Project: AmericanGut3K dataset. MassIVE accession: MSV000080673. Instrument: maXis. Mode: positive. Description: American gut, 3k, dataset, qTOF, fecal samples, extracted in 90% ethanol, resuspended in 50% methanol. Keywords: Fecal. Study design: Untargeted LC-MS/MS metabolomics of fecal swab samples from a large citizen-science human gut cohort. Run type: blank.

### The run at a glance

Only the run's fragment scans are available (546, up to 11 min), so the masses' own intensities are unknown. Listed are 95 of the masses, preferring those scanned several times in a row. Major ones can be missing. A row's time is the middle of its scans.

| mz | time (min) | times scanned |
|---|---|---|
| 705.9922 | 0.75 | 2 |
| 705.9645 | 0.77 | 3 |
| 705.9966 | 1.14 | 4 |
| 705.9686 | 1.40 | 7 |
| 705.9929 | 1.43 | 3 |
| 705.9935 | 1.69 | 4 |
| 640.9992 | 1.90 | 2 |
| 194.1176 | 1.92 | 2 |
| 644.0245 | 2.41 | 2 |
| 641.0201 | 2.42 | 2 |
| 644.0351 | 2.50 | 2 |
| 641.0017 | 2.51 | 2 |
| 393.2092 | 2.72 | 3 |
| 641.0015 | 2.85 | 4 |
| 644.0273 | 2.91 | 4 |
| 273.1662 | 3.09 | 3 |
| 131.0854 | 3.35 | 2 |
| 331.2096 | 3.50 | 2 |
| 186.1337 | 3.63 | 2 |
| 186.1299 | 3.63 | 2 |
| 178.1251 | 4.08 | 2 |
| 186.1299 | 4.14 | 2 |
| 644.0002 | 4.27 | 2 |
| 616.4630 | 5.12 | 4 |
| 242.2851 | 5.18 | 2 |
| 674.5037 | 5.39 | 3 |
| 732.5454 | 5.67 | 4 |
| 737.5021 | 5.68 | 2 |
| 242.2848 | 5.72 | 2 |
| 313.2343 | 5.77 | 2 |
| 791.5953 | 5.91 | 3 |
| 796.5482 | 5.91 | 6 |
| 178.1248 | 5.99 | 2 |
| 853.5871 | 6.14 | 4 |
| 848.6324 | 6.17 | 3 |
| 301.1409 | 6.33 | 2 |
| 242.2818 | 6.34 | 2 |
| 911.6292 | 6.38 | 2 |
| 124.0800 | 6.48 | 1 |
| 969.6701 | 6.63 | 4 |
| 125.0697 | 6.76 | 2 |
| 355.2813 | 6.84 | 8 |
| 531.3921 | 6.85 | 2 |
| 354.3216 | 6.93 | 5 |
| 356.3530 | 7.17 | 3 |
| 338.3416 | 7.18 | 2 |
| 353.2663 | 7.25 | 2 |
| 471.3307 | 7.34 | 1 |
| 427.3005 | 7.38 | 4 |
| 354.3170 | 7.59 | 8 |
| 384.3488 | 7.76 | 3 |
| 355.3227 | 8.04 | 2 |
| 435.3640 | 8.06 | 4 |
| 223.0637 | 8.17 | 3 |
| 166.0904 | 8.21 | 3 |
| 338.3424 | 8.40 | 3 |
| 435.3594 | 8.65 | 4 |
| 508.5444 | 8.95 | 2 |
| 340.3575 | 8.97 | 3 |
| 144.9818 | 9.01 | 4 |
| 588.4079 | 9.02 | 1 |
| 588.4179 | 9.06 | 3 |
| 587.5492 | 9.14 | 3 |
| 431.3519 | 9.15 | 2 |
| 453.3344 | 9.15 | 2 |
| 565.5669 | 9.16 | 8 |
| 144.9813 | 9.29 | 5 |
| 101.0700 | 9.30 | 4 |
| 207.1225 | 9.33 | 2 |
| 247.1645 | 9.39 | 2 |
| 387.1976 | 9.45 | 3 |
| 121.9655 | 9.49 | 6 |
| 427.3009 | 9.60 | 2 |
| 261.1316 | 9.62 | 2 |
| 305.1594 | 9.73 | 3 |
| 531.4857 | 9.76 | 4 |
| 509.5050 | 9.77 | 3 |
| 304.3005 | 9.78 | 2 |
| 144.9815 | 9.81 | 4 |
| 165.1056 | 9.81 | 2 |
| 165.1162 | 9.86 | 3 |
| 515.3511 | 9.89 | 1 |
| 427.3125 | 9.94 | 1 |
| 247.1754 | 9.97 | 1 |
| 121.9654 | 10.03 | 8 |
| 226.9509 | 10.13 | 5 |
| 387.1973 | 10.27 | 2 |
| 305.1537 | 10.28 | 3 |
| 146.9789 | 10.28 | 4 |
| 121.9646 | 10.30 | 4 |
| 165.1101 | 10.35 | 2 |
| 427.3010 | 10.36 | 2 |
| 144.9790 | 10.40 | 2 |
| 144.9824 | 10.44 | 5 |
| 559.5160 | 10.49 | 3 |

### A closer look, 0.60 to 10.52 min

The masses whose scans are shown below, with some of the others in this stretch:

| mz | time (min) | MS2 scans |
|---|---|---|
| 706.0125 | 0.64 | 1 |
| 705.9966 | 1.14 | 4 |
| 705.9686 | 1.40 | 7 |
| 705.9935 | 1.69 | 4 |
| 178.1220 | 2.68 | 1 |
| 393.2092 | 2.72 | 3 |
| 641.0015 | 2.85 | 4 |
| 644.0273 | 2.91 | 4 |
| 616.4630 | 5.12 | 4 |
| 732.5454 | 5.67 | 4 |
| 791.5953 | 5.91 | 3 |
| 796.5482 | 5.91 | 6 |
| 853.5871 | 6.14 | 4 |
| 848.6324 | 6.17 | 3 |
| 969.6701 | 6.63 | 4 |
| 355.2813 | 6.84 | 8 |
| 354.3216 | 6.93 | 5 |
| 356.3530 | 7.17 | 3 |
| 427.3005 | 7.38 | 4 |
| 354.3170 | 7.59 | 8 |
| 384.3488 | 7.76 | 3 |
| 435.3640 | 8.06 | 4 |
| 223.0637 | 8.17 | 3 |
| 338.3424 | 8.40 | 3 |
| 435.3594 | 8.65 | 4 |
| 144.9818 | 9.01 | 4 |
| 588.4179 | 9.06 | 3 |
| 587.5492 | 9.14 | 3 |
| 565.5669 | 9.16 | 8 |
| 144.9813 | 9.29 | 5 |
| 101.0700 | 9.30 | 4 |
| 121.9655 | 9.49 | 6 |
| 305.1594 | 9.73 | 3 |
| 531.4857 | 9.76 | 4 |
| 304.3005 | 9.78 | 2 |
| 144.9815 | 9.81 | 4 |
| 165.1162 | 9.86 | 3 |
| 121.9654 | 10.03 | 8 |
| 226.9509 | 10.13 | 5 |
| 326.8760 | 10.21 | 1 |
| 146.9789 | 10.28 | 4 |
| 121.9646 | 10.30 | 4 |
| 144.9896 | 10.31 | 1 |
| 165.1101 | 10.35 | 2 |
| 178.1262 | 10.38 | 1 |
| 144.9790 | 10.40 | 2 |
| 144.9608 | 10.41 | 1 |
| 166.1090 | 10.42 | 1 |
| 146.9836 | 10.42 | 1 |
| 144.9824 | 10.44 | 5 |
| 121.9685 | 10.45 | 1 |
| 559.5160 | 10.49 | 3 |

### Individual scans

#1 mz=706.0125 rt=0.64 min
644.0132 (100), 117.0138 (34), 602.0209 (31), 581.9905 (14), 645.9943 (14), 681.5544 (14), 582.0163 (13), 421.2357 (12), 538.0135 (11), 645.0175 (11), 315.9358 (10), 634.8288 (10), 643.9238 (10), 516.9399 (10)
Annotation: Formula C19H21BrFN5O18 ([M+H]+), rings plus double bonds: 11. No structure assigned.
Assigned peaks:
  644.0132 C18H20BrFN5O15+ loss of CH2O3
  645.9943 C18H21BrN3O18+ loss of CHFN2

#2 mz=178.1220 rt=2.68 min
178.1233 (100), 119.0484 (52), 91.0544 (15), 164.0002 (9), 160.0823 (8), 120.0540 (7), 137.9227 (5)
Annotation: The ion is C11H16NO+. Estimated probability 0.99.
Assigned peaks:
  91.0544 C7H7+ loss of C4H9NO
  119.0484 C8H7O+ loss of C3H9N
  178.1233 C11H16NO+ (precursor)

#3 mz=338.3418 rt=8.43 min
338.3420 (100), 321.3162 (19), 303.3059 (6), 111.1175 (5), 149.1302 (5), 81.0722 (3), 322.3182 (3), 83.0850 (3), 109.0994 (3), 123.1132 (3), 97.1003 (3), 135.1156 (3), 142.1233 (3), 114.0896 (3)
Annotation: Likely formula C22H43NO ([M+H]+, ion C22H44NO+). Estimated probability 0.97.
Assigned peaks:
  83.0850 C6H11+
  97.1003 C7H13+
  111.1175 C8H15+
  135.1156 C10H15+
  142.1233 C8H16NO+
  303.3059 C22H39+ loss of H2O + NH3
  321.3162 C22H41O+ loss of NH3
  338.3420 C22H44NO+ (precursor)

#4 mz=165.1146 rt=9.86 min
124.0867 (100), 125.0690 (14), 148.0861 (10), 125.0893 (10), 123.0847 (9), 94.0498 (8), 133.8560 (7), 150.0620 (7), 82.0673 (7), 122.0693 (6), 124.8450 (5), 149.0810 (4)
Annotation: Tentative composition C8H13N4+. A better scan would help confirm this. Estimated probability 0.82.
Assigned peaks:
  124.0867 C6H10N3+ loss of C2H3N
  148.0861 C8H10N3+ loss of NH3

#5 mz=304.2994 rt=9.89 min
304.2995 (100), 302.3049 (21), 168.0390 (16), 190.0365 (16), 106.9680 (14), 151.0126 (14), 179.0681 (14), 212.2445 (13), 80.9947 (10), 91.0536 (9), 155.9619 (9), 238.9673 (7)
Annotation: Tentative composition C21H38N+. A better scan would help confirm this. Much of the strong signal is not assigned to this ion.

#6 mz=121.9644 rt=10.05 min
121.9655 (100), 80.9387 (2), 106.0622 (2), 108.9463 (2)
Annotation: Reads as inorganic or metal-containing ion. A better scan would help confirm this. Estimated probability 0.74.

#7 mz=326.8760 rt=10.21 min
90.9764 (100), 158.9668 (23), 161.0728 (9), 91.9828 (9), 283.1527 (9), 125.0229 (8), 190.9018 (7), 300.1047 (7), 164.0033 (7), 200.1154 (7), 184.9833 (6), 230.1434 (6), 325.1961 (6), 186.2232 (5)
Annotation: Probably not a sample metabolite as such: salt cluster ion, C2H6O6Cl2Na4K+. Estimated probability 0.97.

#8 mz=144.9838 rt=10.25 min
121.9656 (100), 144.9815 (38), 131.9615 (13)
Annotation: Tentative composition C5H2N2NaS+. A better scan would help confirm this. Much of the strong signal is not assigned to this ion.

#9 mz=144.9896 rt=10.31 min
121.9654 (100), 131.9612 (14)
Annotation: Reads as inorganic or metal-containing ion. Estimated probability 0.80.

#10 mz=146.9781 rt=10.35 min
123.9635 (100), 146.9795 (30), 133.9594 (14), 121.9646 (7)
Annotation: Reads as inorganic or metal-containing ion. Estimated probability 0.80.

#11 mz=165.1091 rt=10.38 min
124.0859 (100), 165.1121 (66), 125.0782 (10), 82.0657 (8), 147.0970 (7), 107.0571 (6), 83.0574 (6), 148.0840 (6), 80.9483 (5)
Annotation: Not annotated.

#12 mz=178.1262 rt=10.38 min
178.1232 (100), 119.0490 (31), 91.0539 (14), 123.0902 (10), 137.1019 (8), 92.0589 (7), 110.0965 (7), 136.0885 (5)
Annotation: Unknown.

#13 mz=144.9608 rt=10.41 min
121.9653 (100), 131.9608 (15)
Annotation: Reads as inorganic or metal-containing ion. Estimated probability 0.80.

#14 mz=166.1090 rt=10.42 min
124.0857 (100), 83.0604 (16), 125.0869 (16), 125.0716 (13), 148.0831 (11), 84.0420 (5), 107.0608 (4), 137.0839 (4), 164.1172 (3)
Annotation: Likely formula C7H11N5 ([M+H]+, ion C7H12N5+). Estimated probability 0.95. Class: Diazines.
Candidates for C7H11N5 [M+H]+, with the chance of each:
  2-(4,6-dimethylpyrimidin-2-yl)guanidine, Cc1cc(C)nc(N=C(N)N)n1 (0.21)
  2-(2,6-dimethylpyrimidin-4-yl)guanidine, Cc1cc(N=C(N)N)nc(C)n1 (0.08)
  not listed (0.71)
Assigned peaks:
  83.0604 C4H7N2+ loss of C3H5N3
  107.0608 C6H7N2+ loss of CH5N3
  124.0857 C6H10N3+ loss of CH2N2

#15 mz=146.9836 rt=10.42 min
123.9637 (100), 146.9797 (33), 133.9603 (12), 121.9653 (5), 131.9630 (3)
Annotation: Reads as inorganic or metal-containing ion. Estimated probability 0.80.

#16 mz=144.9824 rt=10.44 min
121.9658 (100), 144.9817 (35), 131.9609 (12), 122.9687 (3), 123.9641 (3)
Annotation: Reads as inorganic or metal-containing ion. Estimated probability 0.80.

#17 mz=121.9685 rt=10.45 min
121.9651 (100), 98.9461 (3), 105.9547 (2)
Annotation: Reads as inorganic or metal-containing ion. A better scan would help confirm this. Estimated probability 0.52.

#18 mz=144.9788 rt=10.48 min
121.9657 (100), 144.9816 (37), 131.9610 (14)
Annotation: Reads as inorganic or metal-containing ion. A better scan would help confirm this. Estimated probability 0.71.

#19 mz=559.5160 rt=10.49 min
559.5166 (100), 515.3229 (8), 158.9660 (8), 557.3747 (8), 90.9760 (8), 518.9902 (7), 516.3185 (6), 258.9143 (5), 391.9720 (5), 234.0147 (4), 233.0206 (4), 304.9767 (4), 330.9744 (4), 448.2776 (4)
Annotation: Tentative composition C34H68N2NaO2+. Another ion of the same compound would help confirm this.

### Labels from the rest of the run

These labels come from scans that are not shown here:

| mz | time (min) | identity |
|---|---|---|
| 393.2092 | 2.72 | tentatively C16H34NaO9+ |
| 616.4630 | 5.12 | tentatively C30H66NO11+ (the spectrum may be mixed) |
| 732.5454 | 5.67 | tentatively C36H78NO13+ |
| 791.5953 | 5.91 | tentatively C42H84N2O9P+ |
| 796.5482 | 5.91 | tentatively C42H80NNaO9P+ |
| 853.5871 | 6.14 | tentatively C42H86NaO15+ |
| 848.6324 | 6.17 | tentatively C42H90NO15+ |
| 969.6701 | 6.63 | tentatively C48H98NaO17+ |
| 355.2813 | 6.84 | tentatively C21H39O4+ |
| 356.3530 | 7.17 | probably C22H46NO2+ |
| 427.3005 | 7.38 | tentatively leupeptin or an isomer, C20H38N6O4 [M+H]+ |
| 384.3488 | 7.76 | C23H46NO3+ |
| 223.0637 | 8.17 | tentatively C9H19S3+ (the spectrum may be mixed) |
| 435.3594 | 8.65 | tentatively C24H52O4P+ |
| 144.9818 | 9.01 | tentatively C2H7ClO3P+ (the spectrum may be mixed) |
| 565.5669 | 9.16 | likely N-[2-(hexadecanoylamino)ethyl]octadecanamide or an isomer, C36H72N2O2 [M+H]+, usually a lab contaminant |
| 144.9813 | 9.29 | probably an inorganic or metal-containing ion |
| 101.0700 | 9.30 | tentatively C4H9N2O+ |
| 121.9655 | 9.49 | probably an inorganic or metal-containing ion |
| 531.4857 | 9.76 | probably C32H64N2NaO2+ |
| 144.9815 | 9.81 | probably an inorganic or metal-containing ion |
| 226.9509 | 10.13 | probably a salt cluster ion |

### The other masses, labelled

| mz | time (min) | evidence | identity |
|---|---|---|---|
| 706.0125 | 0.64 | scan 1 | probably C19H21BrFN5O18 [M+H]+ |
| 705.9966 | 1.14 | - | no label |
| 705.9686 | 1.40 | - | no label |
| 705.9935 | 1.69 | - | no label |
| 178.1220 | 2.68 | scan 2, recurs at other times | C11H16NO+ (perhaps background, or a peak's tail) |
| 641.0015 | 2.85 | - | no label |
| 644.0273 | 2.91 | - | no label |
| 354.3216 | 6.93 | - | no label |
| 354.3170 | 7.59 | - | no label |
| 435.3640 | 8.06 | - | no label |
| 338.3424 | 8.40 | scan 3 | probably C22H43NO [M+H]+ |
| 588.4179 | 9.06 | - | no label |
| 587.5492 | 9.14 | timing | probably [M+Na]+ of the molecule that gives 565.5669 (likely N-[2-(hexadecanoylamino)ethyl]octadecanamide or an isomer), usually a lab contaminant |
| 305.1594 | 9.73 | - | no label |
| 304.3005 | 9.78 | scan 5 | tentatively C21H38N+ (the spectrum may be mixed) |
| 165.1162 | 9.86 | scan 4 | tentatively C8H13N4+ |
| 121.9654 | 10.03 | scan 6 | probably an inorganic or metal-containing ion |
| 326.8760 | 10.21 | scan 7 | probably a salt cluster ion |
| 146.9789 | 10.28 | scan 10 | probably an inorganic or metal-containing ion |
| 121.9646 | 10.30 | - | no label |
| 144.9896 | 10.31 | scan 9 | probably an inorganic or metal-containing ion |
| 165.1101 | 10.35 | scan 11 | no label |
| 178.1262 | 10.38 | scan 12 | no label |
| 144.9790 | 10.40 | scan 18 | probably an inorganic or metal-containing ion |
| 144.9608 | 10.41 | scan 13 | probably an inorganic or metal-containing ion |
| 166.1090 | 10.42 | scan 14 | probably C7H11N5 [M+H]+ |
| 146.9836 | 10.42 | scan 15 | probably an inorganic or metal-containing ion |
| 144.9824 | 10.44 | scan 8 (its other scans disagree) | tentatively C5H2N2NaS+ (the spectrum may be mixed) |
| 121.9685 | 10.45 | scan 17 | probably an inorganic or metal-containing ion |
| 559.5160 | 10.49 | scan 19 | tentatively C34H68N2NaO2+ |

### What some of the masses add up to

- At 9.16 min, 2 masses probably come from one molecule, likely N-[2-(hexadecanoylamino)ethyl]octadecanamide or an isomer (C36H72N2O2), usually a lab contaminant: 565.5669 [M+H]+ and 587.5492 [M+Na]+.